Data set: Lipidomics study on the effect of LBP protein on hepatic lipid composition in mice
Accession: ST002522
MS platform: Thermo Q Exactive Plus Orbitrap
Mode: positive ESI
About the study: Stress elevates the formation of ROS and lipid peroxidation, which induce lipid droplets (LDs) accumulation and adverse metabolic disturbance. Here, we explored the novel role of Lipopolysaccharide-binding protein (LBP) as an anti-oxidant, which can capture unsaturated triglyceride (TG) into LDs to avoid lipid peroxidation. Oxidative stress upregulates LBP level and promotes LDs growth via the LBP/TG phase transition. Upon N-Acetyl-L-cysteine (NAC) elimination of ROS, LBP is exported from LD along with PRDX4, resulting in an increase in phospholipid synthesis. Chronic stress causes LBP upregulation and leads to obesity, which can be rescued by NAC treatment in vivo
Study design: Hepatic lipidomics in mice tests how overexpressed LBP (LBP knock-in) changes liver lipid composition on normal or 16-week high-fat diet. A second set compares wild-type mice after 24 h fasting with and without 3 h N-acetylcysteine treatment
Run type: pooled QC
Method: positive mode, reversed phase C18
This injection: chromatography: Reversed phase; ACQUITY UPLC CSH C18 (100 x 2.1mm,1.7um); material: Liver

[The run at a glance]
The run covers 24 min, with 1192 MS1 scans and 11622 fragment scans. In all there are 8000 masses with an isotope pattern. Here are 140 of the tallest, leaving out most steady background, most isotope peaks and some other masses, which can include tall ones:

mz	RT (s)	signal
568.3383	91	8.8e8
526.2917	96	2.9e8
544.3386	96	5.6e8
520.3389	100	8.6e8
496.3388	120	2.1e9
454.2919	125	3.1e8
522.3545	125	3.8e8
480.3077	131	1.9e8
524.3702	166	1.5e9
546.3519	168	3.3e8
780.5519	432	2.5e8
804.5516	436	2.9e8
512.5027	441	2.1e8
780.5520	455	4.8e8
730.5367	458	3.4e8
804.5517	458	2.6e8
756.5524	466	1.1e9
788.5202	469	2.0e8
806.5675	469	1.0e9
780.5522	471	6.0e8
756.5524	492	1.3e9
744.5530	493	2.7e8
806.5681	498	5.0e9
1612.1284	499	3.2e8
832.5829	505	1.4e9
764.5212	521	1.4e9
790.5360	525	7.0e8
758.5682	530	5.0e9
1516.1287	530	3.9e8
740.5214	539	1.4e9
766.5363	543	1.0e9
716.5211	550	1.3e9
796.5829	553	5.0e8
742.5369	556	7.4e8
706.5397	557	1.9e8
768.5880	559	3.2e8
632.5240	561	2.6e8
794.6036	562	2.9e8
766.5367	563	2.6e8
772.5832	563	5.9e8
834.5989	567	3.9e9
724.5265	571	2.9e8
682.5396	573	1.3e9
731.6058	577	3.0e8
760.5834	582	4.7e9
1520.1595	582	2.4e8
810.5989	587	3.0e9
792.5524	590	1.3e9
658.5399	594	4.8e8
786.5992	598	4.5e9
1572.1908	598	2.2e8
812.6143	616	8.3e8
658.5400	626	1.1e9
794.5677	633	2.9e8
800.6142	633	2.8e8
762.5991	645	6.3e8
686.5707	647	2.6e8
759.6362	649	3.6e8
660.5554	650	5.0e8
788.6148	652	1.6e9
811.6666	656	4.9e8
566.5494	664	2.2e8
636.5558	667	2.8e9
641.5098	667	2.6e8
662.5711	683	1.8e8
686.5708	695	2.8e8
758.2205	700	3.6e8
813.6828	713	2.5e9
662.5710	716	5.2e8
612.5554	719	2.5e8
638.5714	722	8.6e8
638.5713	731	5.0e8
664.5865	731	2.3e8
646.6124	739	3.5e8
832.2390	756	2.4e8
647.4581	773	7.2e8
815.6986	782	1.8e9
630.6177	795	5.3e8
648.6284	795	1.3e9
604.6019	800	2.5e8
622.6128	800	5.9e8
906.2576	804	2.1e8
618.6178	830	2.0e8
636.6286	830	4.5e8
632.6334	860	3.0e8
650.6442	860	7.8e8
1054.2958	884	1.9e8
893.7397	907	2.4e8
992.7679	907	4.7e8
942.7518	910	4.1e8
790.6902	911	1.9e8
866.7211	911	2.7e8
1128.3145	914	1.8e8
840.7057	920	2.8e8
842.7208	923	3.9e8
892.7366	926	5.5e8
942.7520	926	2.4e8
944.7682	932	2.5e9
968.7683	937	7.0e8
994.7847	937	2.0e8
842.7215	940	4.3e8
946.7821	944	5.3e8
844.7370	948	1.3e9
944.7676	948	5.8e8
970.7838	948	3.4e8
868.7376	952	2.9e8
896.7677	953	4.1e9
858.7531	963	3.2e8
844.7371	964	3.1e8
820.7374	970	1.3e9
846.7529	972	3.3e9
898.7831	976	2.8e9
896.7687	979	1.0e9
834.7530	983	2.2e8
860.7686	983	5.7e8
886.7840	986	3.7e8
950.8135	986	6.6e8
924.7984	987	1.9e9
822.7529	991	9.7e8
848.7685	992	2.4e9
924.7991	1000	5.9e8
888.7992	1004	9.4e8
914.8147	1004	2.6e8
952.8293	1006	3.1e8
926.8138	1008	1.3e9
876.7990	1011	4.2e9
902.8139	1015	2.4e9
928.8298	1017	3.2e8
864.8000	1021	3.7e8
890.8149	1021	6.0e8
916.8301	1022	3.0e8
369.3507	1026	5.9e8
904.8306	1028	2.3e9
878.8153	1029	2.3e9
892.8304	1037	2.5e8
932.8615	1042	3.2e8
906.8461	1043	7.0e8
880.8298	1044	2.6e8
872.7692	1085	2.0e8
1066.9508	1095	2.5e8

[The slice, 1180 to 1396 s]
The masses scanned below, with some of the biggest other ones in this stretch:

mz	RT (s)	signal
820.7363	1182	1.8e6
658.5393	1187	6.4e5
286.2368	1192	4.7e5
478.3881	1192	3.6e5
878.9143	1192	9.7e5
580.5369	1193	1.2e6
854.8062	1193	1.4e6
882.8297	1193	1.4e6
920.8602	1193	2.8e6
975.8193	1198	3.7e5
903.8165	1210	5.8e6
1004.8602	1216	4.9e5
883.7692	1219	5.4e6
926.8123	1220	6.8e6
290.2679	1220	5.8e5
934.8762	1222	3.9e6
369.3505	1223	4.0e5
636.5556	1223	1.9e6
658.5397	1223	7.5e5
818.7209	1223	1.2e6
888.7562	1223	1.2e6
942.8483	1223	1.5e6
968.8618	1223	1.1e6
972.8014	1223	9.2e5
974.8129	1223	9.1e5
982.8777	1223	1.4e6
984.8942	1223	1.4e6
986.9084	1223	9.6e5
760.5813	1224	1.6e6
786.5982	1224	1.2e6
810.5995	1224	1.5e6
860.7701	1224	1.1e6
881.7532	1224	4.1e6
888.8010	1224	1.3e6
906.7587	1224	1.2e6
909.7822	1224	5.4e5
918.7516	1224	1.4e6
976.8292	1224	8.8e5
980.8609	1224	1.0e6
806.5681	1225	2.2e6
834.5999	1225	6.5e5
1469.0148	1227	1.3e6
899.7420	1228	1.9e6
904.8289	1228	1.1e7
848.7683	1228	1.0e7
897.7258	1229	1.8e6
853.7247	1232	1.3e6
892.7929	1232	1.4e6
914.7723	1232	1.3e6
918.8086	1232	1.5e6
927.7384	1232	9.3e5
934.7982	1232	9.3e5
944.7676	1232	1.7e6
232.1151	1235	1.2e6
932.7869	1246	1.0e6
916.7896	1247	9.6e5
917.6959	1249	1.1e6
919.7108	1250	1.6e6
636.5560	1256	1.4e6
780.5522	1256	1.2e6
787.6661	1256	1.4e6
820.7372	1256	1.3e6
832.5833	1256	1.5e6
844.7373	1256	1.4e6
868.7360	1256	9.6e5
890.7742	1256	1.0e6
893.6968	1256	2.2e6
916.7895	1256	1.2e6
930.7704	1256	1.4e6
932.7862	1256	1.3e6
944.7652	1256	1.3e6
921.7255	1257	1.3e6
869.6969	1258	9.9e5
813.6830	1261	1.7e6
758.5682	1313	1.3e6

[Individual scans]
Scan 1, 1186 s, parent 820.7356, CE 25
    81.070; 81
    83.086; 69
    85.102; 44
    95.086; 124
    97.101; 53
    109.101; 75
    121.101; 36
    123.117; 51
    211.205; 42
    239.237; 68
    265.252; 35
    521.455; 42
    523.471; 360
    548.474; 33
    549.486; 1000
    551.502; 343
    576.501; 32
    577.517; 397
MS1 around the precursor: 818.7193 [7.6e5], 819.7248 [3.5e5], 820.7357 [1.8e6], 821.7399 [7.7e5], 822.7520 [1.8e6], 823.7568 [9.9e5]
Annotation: Best ion formula, uncertain: C51H98NO6+.
Peaks:
551.502 C35H67O4+
549.486 C35H65O4+
523.471 C33H63O4+
521.455 C33H61O4+
239.237 C16H31O+
211.205 C14H27O+
123.117 C9H15+
109.101 C8H13+
97.101 C7H13+
95.086 C7H11+
85.102 C6H13+
83.086 C6H11+
81.070 C6H9+

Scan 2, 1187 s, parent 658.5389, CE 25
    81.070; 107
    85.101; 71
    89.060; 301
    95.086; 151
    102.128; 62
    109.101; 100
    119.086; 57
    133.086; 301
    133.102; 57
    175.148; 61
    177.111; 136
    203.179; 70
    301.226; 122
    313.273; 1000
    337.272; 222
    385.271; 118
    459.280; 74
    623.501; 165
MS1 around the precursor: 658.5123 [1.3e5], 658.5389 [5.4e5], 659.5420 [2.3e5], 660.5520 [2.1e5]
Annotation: Best ion formula, uncertain: C41H72NO5+.
Peaks:
313.273 C19H37O3+
175.148 C13H19+
133.102 C10H13+
119.086 C9H11+
109.101 C8H13+
95.086 C7H11+
85.101 C6H13+
81.070 C6H9+

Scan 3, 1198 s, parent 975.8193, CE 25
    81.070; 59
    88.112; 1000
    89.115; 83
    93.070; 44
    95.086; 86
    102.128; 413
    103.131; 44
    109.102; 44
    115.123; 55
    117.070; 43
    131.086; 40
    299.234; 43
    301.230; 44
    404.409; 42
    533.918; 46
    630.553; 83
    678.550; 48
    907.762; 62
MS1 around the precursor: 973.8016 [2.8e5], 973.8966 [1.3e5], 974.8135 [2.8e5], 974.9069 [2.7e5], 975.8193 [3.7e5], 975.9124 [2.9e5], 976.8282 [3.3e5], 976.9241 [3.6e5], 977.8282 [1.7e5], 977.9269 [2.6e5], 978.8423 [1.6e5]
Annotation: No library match. No confident formula. Small ions: 115.123 C6H15N2+, 102.128 C6H16N+, 95.086 C7H11+, 88.112 C5H14N+, 81.070 C6H9+.

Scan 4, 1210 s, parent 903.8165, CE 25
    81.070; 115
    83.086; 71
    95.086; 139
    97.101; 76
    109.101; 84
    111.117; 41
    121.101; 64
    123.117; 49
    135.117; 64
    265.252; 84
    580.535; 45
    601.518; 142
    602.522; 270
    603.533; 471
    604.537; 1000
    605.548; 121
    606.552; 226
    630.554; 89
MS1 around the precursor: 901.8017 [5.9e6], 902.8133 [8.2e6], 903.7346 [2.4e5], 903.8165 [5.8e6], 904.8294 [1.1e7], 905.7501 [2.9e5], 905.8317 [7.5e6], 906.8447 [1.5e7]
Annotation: Ion formula C57H108NO6+; adduct and structure open. The selected precursor is its M+1 isotope peak.

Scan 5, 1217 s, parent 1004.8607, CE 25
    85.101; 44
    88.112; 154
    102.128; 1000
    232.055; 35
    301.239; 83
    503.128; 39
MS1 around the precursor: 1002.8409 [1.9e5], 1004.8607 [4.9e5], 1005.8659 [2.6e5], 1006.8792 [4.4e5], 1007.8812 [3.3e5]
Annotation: Best ion formula, uncertain: C65H114NO6+. Likely class: Glycerolipids.
Peaks:
301.239 C17H33O4+
85.101 C6H13+

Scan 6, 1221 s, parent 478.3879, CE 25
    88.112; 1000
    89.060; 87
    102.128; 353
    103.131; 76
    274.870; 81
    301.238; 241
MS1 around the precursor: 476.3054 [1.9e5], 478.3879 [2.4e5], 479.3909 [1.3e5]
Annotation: Best ion formula, uncertain: C29H52NO4+.
Peaks:
301.238 C17H33O4+
102.128 C6H16N+
88.112 C5H14N+

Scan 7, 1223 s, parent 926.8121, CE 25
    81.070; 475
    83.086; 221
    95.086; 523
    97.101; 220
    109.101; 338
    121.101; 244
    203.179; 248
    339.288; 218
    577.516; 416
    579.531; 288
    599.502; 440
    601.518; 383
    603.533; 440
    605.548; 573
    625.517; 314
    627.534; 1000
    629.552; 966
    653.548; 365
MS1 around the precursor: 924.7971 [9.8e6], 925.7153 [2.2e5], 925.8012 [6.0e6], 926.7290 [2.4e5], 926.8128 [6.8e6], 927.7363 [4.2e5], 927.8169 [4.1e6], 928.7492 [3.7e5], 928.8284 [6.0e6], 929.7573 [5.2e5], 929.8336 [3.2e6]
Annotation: Ion formula C57H109NNaO6+; adduct and structure open. Another ion of the same compound would help confirm this.
Peaks:
653.548 C41H74NaO4+
629.552 C41H73O4+
627.534 C39H72NaO4+
625.517 C39H70NaO4+
605.548 C37H74NaO4+
599.502 C37H68NaO4+
579.531 C35H72NaO4+
577.516 C35H70NaO4+
339.288 C19H40NaO3+
203.179 C15H23+
121.101 C9H13+
109.101 C8H13+
97.101 C7H13+
95.086 C7H11+
83.086 C6H11+
81.070 C6H9+

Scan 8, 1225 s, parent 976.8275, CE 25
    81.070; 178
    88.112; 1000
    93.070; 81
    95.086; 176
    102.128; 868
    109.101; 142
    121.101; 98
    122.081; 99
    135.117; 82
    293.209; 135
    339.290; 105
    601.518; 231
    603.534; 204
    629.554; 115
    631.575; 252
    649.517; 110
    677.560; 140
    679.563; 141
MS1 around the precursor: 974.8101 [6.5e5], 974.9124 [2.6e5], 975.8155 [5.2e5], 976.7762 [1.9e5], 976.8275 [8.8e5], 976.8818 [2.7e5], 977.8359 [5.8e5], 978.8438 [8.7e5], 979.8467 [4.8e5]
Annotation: Ion formula C63H110NO6+; adduct and structure open.
Peaks:
677.560 C41H75NO6+•
603.534 C39H71O4+
601.518 C39H69O4+
339.290 C21H39O3+
135.117 C10H15+
121.101 C9H13+
109.101 C8H13+
95.086 C7H11+
93.070 C7H9+
81.070 C6H9+

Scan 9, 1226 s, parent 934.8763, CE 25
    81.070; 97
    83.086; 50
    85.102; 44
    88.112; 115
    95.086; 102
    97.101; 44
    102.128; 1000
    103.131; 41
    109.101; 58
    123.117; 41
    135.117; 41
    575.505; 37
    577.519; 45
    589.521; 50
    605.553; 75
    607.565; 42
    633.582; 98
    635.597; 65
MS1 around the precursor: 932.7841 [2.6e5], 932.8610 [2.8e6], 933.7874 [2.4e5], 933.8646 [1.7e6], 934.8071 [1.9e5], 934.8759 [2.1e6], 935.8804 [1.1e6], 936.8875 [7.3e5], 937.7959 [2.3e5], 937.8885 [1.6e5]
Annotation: Best ion formula, uncertain: C59H116NO6+.
Peaks:
635.597 C41H79O4+
633.582 C41H77O4+
607.565 C39H75O4+
605.553 C39H73O4+
577.519 C37H69O4+
135.117 C10H15+
123.117 C9H15+
109.101 C8H13+
97.101 C7H13+
95.086 C7H11+
85.102 C6H13+
83.086 C6H11+
81.070 C6H9+

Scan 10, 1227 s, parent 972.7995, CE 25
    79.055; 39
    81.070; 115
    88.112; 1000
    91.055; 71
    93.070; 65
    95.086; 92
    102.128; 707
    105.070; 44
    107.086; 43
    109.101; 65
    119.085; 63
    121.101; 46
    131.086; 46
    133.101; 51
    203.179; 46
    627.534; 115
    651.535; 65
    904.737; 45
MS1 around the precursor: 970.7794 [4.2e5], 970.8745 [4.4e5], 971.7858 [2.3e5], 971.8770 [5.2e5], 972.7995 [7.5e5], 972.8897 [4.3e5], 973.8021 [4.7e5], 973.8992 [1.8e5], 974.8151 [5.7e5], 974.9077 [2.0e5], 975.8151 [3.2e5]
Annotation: Best ion formula, uncertain: C63H106NO6+.
Peaks:
904.737 C58H98NO6+ loss of C5H8
651.535 C43H71O4+
627.534 C41H71O4+
133.101 C10H13+
131.086 C10H11+
121.101 C9H13+
119.085 C9H11+
109.101 C8H13+
107.086 C8H11+
105.070 C8H9+
95.086 C7H11+
93.070 C7H9+
91.055 C7H7+
81.070 C6H9+

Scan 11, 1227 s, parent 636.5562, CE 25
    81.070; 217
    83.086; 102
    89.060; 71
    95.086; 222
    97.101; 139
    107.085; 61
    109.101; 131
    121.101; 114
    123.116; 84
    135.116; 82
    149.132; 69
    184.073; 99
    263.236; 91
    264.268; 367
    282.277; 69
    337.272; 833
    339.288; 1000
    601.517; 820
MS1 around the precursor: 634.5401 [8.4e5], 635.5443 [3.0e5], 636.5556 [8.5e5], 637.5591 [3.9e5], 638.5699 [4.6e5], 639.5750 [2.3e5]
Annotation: Ion formula C39H74NO5+; adduct and structure open. Likely class: Glycerolipids.
Peaks:
601.517 C39H69O4+ loss of H2O + NH3
264.268 C18H34N+
149.132 C11H17+
135.116 C10H15+
123.116 C9H15+
121.101 C9H13+
109.101 C8H13+
107.085 C8H11+
97.101 C7H13+
95.086 C7H11+
83.086 C6H11+
81.070 C6H9+

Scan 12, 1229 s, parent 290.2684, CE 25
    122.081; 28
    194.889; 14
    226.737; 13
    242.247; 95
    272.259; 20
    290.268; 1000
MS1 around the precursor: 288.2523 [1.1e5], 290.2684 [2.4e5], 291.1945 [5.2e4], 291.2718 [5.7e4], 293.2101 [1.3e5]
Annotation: Ion formula C16H36NO3+; adduct and structure open.
Peaks:
290.268 C16H36NO3+ (precursor)
272.259 C16H34NO2+ loss of H2O
242.247 C15H32NO+ loss of CH4O2
122.081 C4H12NO3+

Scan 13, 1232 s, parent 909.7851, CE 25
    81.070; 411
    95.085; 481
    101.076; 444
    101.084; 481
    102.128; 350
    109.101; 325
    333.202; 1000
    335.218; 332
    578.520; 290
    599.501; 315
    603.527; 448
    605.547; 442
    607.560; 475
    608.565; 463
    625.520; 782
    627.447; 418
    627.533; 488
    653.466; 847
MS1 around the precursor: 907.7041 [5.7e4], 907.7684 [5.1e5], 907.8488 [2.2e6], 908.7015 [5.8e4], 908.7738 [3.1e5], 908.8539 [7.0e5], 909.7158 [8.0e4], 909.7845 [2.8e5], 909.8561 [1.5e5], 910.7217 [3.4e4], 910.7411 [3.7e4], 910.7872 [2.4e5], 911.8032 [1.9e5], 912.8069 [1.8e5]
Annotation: Best ion formula, uncertain: C57H106NaO6+. This spectrum alone may not be enough to confirm it.

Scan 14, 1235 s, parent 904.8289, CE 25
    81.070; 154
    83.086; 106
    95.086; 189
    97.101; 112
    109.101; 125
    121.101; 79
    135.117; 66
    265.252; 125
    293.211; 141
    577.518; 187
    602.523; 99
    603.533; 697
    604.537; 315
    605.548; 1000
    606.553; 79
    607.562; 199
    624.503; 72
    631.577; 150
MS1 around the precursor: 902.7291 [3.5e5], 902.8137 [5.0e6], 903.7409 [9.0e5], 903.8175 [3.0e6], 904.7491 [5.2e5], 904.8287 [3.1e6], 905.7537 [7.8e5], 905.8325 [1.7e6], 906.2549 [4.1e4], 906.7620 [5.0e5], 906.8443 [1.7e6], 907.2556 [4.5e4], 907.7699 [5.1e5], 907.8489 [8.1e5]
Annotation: Level 3: TG 54:2 | C57H106O6 | [M+NH4]+.
Peaks:
577.518 C37H69O4+
293.211 C18H29O3+
135.117 C10H15+
121.101 C9H13+
109.101 C8H13+
97.101 C7H13+
95.086 C7H11+
83.086 C6H11+
81.070 C6H9+

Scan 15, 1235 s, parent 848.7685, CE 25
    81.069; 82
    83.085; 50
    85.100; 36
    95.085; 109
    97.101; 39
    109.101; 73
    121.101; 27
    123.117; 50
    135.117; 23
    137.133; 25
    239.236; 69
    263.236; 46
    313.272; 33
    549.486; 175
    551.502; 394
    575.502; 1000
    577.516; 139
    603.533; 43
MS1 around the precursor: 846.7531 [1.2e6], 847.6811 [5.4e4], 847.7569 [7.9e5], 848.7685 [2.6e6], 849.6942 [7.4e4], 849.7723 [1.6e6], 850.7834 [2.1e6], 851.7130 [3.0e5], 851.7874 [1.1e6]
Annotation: Level 3: TG 50:2 | C53H98O6 | [M+NH4]+.
Peaks:
239.236 C16H31O+
123.117 C9H15+
109.101 C8H13+
83.085 C6H11+
81.069 C6H9+

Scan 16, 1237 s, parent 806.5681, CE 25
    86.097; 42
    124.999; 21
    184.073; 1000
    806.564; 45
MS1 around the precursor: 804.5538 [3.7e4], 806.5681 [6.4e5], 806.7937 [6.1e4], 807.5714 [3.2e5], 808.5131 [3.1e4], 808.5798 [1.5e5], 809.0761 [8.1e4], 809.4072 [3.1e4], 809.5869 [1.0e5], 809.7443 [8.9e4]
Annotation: [M+H]+ of PC 38:6, C46H80NO8P.
Peaks:
806.564 C46H81NO8P+ (precursor)
184.073 C5H15NO4P+
86.097 C5H12N+

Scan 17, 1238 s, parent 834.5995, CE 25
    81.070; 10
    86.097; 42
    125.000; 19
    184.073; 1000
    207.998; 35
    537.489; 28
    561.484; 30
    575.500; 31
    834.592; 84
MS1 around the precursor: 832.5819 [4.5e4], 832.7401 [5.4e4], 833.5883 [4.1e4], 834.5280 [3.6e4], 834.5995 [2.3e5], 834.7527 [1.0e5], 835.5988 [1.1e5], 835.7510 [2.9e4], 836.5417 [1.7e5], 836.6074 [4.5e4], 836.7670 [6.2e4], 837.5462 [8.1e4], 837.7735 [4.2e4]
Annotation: PC 40:6, C48H84NO8P, [M+H]+; phosphatidylcholine by its class-specific fragments. Only the total of carbons and double bonds is known.
Peaks:
184.073 C5H15NO4P+
86.097 C5H12N+

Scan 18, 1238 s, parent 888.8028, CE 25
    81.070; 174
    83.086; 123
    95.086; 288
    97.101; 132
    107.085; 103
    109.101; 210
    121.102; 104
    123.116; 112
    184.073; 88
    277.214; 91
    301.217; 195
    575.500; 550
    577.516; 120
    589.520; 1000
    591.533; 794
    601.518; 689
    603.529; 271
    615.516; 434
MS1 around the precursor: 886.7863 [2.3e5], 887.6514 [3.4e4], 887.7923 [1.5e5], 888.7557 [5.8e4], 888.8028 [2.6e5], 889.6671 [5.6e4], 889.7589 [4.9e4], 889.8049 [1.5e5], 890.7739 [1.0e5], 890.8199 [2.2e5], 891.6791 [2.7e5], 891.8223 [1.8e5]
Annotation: triacylglycerol; TG 53:3; C56H102O6; [M+NH4]+.
Peaks:
601.518 C39H69O4+
591.533 C38H71O4+
589.520 C38H69O4+
301.217 C20H29O2+
123.116 C9H15+
121.102 C9H13+
109.101 C8H13+
107.085 C8H11+
97.101 C7H13+
95.086 C7H11+
83.086 C6H11+
81.070 C6H9+

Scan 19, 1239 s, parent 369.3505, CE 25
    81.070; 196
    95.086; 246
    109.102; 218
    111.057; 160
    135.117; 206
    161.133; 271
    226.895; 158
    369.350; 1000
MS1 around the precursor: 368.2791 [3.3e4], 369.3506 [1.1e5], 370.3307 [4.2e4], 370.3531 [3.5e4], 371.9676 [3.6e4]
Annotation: Ion formula C27H45+; adduct and structure open. Likely class: Steroids and steroid derivatives.
Peaks:
369.350 C27H45+ (precursor)
161.133 C12H17+
135.117 C10H15+
109.102 C8H13+
95.086 C7H11+
81.070 C6H9+

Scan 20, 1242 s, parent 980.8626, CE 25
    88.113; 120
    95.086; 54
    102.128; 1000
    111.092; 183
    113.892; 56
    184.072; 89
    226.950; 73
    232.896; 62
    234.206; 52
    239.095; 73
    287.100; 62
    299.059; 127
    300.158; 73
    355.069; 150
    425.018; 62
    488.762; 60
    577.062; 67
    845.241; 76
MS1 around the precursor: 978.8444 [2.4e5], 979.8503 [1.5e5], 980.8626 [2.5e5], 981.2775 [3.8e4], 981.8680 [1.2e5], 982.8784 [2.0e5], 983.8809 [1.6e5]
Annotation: Best ion formula, uncertain: C63H114NO6+.
Peaks:
234.206 C12H28NO3+
95.086 C7H11+

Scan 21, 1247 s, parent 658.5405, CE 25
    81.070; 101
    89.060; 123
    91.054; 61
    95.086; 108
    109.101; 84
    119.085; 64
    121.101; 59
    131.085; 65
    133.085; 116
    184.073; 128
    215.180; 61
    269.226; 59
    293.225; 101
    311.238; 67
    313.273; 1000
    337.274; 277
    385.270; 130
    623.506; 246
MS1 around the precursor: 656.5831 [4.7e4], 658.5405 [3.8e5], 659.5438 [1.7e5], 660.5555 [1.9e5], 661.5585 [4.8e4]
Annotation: Ion formula C41H72NO5+; adduct and structure open.

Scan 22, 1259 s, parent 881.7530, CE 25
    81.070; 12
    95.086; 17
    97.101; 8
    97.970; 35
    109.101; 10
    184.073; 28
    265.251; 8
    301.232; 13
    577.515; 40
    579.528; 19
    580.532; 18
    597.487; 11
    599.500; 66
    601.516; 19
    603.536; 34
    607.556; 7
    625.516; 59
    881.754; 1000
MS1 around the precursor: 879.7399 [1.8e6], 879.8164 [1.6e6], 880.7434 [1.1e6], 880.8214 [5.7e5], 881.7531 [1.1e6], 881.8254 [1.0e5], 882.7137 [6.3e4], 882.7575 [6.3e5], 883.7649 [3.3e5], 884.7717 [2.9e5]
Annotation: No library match. No confident formula. Small ions: 109.101 C8H13+, 97.101 C7H13+, 95.086 C7H11+, 81.070 C6H9+.

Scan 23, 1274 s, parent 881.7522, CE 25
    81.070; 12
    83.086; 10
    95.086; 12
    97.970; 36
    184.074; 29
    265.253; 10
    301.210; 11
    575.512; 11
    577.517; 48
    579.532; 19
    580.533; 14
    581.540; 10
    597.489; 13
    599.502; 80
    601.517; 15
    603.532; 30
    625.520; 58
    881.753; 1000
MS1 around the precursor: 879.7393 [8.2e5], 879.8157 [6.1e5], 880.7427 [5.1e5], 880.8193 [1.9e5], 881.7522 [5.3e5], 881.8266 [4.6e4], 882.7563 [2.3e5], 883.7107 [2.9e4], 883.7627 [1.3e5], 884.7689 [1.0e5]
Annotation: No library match. No confident formula. Small ions: 95.086 C7H11+, 83.086 C6H11+, 81.070 C6H9+.

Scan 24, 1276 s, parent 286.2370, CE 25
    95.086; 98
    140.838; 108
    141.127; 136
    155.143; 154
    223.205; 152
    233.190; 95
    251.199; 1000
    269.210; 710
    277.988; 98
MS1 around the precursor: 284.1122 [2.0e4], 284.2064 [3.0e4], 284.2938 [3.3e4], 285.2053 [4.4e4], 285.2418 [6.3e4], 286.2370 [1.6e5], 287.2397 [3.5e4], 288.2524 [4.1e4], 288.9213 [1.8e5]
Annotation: Ion formula C16H32NO3+; adduct and structure open. This scan alone may not settle the call.

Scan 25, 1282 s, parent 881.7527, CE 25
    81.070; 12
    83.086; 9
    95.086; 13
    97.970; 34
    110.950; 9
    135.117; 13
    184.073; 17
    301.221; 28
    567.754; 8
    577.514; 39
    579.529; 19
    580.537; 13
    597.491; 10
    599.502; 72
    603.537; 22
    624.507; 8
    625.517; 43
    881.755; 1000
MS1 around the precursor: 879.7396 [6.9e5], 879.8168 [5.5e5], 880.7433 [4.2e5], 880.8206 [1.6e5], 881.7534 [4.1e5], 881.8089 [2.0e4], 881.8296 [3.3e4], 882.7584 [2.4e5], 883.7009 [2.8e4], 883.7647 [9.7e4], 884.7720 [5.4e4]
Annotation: C55H102NaO6+; most likely C55H102O6 as [M+Na]+. No structure assigned. Likely class: Glycerolipids. This scan alone may not settle the call.
Peaks:
881.755 C55H102NaO6+ (precursor)
625.517 C39H70NaO4+
624.507 C39H69NaO4+•
603.537 C39H71O4+
135.117 C10H15+
95.086 C7H11+
83.086 C6H11+
81.070 C6H9+

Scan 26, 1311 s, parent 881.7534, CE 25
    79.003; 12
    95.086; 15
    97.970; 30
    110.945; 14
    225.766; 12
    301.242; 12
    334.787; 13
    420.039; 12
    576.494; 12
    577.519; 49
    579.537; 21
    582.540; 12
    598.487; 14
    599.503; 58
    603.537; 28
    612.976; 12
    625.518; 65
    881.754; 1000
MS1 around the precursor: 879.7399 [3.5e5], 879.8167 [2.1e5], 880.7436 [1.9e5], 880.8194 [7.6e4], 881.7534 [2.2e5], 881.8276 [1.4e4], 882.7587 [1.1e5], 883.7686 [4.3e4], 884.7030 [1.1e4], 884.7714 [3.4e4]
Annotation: C55H102NaO6+; most likely C55H102O6 as [M+Na]+. No structure assigned. Likely class: Glycerolipids.
Peaks:
881.754 C55H102NaO6+ (precursor)
625.518 C39H70NaO4+
603.537 C39H71O4+
582.540 C40H70O2+•
579.537 C37H71O4+
95.086 C7H11+

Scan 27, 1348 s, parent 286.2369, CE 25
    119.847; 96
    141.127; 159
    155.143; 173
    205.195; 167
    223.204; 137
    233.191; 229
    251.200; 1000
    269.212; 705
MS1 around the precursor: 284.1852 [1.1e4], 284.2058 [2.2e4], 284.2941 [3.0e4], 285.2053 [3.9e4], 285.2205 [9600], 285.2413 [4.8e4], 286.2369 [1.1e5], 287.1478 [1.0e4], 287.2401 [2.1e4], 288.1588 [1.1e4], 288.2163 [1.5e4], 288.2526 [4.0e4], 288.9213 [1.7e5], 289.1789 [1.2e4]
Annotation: C16H32NO3+; most likely C16H28O3 as [M+NH4]+. No structure assigned.
Peaks:
269.212 C16H29O3+ loss of NH3
251.200 C16H27O2+ loss of H2O + NH3
233.191 C16H25O+ loss of 2 H2O + NH3
205.195 C15H25+
155.143 C10H19O+
141.127 C9H17O+

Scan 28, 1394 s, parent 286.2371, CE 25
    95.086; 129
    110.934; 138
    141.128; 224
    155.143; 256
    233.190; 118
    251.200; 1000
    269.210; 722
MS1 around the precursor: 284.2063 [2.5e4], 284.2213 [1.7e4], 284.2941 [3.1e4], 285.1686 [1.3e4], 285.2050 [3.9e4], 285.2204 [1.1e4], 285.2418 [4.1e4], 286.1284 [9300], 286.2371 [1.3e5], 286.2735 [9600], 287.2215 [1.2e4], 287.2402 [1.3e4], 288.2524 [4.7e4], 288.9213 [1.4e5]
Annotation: C16H32NO3+; most likely C16H28O3 as [M+NH4]+. No structure assigned.
Peaks:
251.200 C16H27O2+ loss of H2O + NH3
233.190 C16H25O+ loss of 2 H2O + NH3
155.143 C10H19O+
141.128 C9H17O+
95.086 C7H11+

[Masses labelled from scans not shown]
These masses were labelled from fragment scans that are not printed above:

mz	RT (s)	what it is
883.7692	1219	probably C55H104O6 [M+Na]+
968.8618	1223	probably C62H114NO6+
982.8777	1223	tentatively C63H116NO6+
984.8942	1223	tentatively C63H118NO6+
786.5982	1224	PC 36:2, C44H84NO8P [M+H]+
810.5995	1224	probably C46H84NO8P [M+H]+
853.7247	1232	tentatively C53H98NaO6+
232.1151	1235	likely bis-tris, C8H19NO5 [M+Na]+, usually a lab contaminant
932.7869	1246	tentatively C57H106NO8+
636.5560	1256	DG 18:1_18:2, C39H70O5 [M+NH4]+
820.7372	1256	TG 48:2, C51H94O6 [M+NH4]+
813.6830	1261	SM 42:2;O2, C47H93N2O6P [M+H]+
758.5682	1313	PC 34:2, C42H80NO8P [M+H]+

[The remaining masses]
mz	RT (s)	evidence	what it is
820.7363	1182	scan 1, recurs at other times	tentatively C51H98NO6+ (perhaps background, or a peak's tail)
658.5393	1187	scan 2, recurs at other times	tentatively C41H72NO5+ (perhaps background, or a peak's tail)
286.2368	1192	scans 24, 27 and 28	probably C16H28O3 [M+NH4]+
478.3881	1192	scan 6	tentatively C29H52NO4+
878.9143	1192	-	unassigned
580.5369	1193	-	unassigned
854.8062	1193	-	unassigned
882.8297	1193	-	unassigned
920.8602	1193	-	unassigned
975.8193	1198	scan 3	unassigned
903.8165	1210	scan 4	perhaps an isotope peak of C57H108NO6+
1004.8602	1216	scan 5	tentatively C65H114NO6+
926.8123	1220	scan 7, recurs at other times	probably C57H109NNaO6+ (perhaps background, or a peak's tail)
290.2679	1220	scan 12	C16H36NO3+
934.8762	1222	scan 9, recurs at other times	tentatively C59H116NO6+ (perhaps background, or a peak's tail)
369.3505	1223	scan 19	C27H45+
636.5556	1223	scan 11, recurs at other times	C39H74NO5+ (perhaps background, or a peak's tail)
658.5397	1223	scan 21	probably C41H72NO5+
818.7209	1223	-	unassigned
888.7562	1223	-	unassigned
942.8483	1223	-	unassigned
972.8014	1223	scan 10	tentatively C63H106NO6+
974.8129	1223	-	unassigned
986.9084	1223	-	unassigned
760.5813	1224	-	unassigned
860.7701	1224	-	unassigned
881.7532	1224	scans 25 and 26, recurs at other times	probably C55H102O6 [M+Na]+ (perhaps background, or a peak's tail)
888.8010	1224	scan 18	TG 53:3, C56H102O6 [M+NH4]+
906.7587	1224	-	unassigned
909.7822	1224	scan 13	tentatively C57H106NaO6+
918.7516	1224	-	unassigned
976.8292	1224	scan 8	C63H110NO6+
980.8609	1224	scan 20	tentatively C63H114NO6+
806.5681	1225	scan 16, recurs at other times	PC 38:6, C46H80NO8P [M+H]+ (perhaps background, or a peak's tail)
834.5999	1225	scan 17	PC 40:6, C48H84NO8P [M+H]+
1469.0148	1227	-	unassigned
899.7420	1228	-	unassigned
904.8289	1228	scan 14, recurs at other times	TG 54:2, C57H106O6 [M+NH4]+ (perhaps background, or a peak's tail)
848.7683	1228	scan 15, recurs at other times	TG 50:2, C53H98O6 [M+NH4]+ (perhaps background, or a peak's tail)
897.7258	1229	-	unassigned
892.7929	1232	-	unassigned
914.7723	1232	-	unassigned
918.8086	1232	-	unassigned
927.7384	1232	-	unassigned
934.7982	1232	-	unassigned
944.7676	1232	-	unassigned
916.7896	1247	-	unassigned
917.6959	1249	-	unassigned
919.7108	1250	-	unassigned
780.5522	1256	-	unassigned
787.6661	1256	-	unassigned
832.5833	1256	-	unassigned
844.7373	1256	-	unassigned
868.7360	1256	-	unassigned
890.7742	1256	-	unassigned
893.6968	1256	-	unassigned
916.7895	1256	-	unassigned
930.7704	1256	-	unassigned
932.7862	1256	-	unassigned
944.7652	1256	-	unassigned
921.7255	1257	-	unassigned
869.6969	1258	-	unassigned